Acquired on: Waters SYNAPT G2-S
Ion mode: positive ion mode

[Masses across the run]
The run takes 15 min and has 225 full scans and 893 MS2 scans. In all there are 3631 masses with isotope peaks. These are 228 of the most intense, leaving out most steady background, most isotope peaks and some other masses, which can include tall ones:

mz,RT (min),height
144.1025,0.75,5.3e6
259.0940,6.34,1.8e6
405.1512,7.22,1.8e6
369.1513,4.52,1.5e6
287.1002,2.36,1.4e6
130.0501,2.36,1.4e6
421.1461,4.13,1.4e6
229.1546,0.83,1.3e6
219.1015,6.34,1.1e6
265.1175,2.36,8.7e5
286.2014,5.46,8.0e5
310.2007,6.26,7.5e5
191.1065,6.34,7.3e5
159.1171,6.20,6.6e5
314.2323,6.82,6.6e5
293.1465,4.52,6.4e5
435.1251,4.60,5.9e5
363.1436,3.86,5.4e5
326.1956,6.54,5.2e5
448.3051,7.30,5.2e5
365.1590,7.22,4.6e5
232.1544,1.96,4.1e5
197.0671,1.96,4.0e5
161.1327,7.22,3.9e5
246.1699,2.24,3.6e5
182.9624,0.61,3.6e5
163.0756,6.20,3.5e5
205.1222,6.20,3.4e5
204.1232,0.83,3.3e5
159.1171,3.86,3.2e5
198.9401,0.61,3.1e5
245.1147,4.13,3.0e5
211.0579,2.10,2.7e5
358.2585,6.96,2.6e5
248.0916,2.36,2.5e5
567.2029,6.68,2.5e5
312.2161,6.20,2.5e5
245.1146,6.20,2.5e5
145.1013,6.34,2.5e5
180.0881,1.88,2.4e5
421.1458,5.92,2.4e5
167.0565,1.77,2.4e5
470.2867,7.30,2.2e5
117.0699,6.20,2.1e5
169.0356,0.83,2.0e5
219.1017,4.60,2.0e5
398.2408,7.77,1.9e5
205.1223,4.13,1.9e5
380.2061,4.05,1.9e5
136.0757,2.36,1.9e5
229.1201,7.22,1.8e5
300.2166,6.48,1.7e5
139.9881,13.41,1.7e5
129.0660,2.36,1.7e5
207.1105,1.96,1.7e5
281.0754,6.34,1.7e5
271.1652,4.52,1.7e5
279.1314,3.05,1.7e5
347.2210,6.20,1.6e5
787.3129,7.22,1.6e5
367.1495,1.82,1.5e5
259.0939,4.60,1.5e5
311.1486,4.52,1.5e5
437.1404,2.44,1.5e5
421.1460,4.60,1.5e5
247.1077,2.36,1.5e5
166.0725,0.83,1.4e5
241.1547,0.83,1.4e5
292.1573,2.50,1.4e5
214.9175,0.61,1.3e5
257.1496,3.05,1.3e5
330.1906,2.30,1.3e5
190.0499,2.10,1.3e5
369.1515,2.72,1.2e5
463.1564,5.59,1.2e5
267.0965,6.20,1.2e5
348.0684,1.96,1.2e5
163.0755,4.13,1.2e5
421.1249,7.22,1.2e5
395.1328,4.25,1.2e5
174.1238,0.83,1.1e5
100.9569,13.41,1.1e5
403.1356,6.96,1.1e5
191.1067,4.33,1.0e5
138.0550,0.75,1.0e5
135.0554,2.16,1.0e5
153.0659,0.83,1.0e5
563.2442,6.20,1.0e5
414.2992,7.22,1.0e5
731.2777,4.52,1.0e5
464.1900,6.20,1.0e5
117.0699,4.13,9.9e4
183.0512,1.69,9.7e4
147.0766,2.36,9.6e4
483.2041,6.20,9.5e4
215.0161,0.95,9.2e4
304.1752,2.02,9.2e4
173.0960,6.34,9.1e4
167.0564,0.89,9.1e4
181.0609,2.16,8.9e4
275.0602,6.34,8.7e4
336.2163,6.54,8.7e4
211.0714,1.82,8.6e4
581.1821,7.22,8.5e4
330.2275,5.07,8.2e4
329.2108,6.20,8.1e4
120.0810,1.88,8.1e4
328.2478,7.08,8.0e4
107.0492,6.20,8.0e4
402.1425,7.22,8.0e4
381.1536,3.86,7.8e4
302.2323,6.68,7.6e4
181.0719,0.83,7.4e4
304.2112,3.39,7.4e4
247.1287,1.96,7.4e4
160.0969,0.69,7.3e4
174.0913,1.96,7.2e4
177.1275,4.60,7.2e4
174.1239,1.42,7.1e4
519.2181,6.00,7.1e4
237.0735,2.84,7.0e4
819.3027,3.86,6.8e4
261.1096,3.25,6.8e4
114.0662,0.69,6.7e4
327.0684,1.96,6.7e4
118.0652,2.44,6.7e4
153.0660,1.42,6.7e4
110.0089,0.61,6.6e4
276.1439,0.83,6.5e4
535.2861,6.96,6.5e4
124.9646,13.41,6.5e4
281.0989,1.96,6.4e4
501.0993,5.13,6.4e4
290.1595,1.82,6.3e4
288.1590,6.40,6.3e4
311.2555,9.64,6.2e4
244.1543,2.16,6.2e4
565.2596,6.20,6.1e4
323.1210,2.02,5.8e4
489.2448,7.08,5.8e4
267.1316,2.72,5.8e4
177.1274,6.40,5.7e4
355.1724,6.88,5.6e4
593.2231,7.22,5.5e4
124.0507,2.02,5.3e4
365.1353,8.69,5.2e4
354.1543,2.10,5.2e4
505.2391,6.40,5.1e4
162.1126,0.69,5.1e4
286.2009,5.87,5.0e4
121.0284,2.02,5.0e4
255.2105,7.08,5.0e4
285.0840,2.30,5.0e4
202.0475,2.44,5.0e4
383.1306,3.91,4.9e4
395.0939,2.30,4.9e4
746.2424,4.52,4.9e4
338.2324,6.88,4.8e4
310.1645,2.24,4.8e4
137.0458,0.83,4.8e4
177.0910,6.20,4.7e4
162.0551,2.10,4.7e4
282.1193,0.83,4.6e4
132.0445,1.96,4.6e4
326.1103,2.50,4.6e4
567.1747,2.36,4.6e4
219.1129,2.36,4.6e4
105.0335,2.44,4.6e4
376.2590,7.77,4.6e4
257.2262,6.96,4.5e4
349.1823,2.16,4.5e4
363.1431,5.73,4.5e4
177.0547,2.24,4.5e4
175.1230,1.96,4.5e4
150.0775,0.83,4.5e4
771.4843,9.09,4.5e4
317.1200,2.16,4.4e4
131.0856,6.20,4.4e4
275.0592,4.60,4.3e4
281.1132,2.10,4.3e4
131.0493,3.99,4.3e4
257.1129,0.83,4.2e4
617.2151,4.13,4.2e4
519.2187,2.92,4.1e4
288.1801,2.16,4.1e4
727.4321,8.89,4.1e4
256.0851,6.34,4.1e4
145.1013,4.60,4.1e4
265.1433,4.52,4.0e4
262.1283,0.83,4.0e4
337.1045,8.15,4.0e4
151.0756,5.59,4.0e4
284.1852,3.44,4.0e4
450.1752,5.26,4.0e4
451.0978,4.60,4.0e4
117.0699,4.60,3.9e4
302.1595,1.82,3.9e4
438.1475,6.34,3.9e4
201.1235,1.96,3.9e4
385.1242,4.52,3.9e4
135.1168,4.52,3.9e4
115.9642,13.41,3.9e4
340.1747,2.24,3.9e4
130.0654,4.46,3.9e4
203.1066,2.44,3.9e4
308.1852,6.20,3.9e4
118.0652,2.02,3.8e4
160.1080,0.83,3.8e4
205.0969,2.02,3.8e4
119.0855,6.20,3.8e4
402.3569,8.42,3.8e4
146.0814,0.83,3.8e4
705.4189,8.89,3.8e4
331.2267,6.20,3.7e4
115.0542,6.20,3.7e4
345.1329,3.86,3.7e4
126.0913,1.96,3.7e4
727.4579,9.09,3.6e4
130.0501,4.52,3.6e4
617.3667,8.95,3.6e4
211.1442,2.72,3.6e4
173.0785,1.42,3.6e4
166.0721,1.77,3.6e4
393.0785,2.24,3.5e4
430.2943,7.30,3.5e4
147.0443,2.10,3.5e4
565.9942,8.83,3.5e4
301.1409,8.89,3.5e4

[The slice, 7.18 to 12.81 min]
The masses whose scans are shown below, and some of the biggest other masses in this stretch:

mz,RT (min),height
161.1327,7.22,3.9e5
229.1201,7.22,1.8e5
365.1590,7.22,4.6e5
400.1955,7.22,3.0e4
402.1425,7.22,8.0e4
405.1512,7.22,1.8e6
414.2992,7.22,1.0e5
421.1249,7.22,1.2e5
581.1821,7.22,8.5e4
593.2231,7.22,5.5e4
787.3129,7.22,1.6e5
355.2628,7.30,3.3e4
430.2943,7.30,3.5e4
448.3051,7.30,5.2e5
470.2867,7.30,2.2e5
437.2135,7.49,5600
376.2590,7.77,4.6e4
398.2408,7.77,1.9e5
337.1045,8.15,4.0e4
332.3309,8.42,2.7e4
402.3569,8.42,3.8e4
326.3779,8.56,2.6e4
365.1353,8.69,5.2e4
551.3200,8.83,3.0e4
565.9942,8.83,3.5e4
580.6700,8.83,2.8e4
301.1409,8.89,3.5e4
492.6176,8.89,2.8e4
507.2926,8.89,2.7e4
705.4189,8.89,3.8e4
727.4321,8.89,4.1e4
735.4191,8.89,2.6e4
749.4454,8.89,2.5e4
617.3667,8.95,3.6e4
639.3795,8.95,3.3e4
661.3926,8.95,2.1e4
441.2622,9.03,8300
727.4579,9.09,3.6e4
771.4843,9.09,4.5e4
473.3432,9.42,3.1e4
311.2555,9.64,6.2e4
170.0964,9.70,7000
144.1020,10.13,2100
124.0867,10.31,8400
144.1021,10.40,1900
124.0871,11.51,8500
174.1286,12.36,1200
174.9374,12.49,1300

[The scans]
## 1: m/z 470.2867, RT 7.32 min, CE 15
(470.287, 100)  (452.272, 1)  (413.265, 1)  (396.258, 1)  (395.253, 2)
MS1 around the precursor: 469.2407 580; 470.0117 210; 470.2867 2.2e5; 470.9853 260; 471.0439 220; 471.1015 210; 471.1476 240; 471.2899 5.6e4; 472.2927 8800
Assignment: Ion C26H41NNaO5+, likely [M+Na]+ of C26H41NO5; structure open.
Structure candidates for C26H41NO5 [M+Na]+, most likely first: CC(CCC(=O)NCC(=O)O)C1CCC2C3CCC4CC(=O)CCC4(C)C3CC(O)C12C (in silico), p=0.13; 7-oxo-glycolithocholate, CC(CCC(=O)NCC(=O)O)C1CCC2C3C(=O)CC4CC(O)CCC4(C)C3CCC12C, p=0.03; other, p=0.84
Peak formulas, by exact mass: 395.253 C24H36NaO3+; 413.265 C24H38NaO4+; 470.287 C26H41NNaO5+ precursor

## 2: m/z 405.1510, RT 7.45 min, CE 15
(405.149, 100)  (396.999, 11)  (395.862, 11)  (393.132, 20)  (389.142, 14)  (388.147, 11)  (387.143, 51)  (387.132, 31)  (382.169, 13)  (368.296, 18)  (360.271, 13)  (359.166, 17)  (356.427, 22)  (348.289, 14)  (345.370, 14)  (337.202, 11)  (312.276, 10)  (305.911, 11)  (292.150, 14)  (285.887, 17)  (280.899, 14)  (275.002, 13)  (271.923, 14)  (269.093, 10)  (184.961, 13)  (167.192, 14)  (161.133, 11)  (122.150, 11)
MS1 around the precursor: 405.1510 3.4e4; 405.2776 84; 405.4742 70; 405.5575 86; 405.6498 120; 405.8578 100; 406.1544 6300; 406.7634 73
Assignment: Mass differences fit H2O to 387.143. Fragments with one fitting formula: 161.133 C12H17+. No formula scored well. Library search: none.

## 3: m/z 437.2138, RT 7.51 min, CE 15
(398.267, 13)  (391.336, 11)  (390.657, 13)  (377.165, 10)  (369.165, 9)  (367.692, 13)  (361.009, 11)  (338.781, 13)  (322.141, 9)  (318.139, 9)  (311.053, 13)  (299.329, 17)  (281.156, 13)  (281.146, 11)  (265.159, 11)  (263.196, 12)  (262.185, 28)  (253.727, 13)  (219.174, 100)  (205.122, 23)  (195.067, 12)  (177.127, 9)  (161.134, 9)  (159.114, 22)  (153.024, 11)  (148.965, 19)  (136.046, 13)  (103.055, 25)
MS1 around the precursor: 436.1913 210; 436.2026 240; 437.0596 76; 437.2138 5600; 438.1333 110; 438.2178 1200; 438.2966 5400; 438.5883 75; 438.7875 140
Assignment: Fragments with one fitting formula: 103.055 C8H7+. No formula scored well. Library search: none.

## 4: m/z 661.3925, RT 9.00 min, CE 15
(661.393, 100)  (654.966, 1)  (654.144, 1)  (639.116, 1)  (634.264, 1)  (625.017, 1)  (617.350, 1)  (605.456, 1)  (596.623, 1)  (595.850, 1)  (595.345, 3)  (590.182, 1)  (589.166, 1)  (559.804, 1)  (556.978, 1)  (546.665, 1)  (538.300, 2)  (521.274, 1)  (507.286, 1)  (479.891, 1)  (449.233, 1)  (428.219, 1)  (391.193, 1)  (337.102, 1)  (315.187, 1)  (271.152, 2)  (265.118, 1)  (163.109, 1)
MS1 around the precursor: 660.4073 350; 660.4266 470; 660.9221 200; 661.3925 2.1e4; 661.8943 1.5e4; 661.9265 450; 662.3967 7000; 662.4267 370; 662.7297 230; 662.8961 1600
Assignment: Reads as multiply charged ion. This ion alone may not settle the call.

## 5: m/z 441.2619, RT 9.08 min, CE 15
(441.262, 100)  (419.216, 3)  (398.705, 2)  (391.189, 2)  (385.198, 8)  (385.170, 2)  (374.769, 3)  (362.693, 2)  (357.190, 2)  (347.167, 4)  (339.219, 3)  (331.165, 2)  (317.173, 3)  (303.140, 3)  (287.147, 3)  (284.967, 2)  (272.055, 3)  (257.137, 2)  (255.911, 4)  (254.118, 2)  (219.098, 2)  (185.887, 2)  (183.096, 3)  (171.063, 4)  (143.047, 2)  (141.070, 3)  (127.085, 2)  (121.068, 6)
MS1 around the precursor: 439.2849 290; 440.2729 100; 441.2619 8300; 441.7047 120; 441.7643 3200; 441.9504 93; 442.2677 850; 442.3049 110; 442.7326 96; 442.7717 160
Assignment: Mass differences fit C4H8 to 385.198. Fragments with one fitting formula: 141.070 C11H9+. No formula scored well. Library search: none.

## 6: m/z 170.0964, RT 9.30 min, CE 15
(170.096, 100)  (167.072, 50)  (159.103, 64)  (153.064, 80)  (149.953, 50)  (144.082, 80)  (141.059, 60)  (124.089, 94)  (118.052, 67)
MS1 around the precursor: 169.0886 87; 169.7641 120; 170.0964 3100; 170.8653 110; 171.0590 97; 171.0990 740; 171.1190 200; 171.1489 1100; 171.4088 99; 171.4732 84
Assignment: Ion formula C12H12N+; adduct and structure open. This scan alone may not settle the call.

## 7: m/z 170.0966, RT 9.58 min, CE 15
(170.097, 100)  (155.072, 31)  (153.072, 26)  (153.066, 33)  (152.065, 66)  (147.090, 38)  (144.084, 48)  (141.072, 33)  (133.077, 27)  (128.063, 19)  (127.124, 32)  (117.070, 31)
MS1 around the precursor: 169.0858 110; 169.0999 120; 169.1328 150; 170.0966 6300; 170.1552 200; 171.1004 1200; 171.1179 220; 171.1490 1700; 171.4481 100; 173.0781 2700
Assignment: Ion formula C12H12N+; adduct and structure open. Some main peaks are unassigned, so the spectrum may be mixed.

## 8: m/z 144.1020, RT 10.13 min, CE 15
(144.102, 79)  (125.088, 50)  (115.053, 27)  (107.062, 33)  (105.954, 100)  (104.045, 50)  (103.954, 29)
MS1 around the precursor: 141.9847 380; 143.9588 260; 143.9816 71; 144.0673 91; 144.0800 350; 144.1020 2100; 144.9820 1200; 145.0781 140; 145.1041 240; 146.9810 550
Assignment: Tentative composition C7H14NO2+. Some main peaks are unassigned, so the spectrum may be mixed.

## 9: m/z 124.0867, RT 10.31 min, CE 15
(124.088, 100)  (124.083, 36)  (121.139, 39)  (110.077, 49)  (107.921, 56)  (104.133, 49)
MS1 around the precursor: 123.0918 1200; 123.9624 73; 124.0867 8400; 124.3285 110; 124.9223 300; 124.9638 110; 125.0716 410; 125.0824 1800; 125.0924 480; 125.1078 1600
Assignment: Tentative composition C6H10N3+. Some main peaks are unassigned, so the spectrum may be mixed.

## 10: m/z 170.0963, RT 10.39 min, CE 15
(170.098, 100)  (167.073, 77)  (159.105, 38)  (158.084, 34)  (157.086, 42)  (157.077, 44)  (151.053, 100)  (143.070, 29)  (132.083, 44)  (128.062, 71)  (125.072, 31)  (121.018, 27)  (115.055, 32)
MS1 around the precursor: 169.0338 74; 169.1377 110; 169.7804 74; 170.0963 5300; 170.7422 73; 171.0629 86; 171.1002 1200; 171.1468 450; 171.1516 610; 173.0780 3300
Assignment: Tentative composition C12H12N+. This scan alone may not settle the call.

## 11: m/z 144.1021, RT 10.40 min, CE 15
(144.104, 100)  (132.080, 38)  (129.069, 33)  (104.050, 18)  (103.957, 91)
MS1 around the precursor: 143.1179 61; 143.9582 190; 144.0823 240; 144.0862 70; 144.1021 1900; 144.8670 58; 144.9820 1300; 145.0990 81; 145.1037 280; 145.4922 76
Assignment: Tentative composition C7H14NO2+. Some main peaks are unassigned, so the spectrum may be mixed.

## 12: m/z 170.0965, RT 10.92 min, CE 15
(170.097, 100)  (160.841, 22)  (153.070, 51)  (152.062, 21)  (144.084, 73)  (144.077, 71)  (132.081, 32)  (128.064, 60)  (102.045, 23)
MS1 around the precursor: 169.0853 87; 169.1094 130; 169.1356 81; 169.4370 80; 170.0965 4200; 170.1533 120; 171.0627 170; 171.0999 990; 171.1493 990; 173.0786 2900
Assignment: Ion formula C12H12N+; adduct and structure open. This scan alone may not settle the call.

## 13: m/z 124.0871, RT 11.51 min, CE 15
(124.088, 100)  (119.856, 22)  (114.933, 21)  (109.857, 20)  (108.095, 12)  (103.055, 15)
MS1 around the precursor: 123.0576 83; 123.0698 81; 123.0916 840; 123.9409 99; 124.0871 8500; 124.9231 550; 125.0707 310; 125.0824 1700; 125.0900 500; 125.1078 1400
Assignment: Tentative composition C6H10N3+.

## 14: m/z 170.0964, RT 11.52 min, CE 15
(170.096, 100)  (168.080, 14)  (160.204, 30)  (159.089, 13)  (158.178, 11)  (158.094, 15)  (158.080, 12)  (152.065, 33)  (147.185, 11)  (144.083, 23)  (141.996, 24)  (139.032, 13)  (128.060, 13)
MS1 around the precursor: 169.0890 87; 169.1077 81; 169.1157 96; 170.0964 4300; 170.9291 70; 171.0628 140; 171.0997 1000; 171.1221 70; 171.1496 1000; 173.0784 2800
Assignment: Ion formula C12H12N+; adduct and structure open. This scan alone may not settle the call. Some main peaks are unassigned, so the spectrum may be mixed.

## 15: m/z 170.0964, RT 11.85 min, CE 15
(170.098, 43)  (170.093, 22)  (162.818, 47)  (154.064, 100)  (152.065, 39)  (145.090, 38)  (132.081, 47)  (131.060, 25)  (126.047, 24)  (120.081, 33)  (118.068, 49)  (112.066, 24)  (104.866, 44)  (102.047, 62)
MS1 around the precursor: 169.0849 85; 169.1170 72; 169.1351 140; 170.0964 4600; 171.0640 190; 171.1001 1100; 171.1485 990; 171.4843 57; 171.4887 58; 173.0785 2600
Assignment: Tentative composition C12H12N+.
Peak formulas, by exact mass: 120.081 C8H10N+; 132.081 C9H10N+; 154.064 C11H8N+; 170.098 C12H12N+ precursor

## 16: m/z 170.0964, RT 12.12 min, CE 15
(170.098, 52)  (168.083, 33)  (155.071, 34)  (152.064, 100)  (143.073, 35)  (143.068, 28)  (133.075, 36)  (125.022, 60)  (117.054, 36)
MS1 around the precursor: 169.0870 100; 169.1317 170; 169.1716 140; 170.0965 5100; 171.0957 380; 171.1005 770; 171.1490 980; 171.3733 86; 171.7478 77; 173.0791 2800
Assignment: Tentative composition C12H12N+. Some main peaks are unassigned, so the spectrum may be mixed.

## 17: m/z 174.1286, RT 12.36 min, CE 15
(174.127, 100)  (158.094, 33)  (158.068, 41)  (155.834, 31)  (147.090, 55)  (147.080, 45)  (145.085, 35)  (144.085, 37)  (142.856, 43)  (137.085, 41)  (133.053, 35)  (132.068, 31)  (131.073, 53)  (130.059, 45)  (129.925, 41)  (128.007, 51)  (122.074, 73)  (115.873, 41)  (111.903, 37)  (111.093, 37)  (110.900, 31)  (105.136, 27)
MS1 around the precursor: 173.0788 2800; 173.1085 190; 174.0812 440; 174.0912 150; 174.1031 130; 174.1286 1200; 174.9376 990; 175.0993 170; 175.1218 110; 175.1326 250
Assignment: Ion formula C12H16N+; adduct and structure open. This scan alone may not settle the call. Some main peaks are unassigned, so the spectrum may be mixed. The spectrum may be mixed.

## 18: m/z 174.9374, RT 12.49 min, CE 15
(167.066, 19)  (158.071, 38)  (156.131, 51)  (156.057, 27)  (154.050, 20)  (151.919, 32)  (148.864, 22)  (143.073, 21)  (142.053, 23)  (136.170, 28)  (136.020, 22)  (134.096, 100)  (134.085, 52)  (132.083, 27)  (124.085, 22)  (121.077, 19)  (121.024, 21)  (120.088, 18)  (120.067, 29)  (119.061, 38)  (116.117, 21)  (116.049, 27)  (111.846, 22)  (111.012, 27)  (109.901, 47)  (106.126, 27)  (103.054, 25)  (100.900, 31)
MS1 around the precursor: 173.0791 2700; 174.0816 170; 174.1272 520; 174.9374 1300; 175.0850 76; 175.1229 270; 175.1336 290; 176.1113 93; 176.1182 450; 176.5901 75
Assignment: No formula scored well. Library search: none. The spectrum may be mixed.

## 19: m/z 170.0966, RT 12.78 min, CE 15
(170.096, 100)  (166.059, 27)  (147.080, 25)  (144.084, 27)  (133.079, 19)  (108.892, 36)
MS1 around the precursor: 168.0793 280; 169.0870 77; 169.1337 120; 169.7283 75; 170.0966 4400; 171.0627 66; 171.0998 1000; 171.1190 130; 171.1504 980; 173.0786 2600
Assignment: Ion formula C12H12N+; adduct and structure open. This scan alone may not settle the call. Some main peaks are unassigned, so the spectrum may be mixed.

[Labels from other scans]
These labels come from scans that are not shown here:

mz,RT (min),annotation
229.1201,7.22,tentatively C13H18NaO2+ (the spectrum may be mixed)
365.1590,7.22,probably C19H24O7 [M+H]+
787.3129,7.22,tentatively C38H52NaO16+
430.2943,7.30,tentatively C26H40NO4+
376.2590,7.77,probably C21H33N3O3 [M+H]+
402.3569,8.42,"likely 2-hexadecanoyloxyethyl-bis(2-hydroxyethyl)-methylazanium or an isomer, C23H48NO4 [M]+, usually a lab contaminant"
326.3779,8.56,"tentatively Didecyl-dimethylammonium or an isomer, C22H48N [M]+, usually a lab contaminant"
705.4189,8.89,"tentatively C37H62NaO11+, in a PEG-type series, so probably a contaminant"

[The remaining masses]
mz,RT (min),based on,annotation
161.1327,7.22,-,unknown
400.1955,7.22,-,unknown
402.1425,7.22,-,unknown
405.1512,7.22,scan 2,unknown
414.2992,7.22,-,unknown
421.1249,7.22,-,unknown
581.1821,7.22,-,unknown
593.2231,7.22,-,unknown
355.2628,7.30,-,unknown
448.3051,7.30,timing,probably [M+H]+ of the molecule that gives 470.2867 (C26H41NO5)
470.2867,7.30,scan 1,probably C26H41NO5 [M+Na]+
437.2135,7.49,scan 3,unknown
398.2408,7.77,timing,probably [M+Na]+ of the molecule that gives 376.2590 (C21H33N3O3)
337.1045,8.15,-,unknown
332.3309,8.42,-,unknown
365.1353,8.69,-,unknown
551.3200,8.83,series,"likely a PEG-type polymer or detergent, in a series 44.026 Da apart in neutral mass"
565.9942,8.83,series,"likely a PEG-type polymer or detergent, in a series 44.026 Da apart in neutral mass"
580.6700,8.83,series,"likely a PEG-type polymer or detergent, in a series 44.026 Da apart in neutral mass"
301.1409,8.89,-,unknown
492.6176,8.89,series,"likely a PEG-type polymer or detergent, in a series 44.026 Da apart in neutral mass"
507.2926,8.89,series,"likely a PEG-type polymer or detergent, in a series 44.026 Da apart in neutral mass"
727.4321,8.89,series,"likely a PEG-type polymer or detergent, in a series 44.026 Da apart in neutral mass"
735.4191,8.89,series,"likely a PEG-type polymer or detergent, in a series 44.026 Da apart in neutral mass"
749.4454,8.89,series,"likely a PEG-type polymer or detergent, in a series 44.026 Da apart in neutral mass"
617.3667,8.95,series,"likely a PEG-type polymer or detergent, in a series 44.026 Da apart in neutral mass"
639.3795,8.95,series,"likely a PEG-type polymer or detergent, in a series 44.026 Da apart in neutral mass"
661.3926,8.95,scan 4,"probably a multiply charged ion, in a PEG-type series, so probably a contaminant"
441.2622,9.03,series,"likely a PEG-type polymer or detergent, in a series 44.026 Da apart in neutral mass"
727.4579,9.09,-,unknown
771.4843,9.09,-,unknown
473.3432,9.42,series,"likely a PEG-type polymer or detergent, in a series 44.026 Da apart in neutral mass"
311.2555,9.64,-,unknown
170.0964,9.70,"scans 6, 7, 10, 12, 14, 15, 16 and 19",probably C12H12N+
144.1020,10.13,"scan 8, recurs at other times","tentatively C7H14NO2+ (the spectrum may be mixed) (perhaps background, or a peak's tail)"
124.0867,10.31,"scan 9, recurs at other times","tentatively C6H10N3+ (the spectrum may be mixed) (perhaps background, or a peak's tail)"
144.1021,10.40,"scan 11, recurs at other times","tentatively C7H14NO2+ (the spectrum may be mixed) (perhaps background, or a peak's tail)"
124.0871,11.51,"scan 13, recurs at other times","tentatively C6H10N3+ (perhaps background, or a peak's tail)"
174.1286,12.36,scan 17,probably C12H16N+ (the spectrum may be mixed)
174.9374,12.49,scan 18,unknown

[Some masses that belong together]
- At 7.30 min, 2 masses probably come from one molecule, C26H41NO5: 470.2867 [M+Na]+ and 448.3051 [M+H]+.
- At 7.77 min, 2 masses probably come from one molecule, C21H33N3O3: 376.2590 [M+H]+ and 398.2408 [M+Na]+.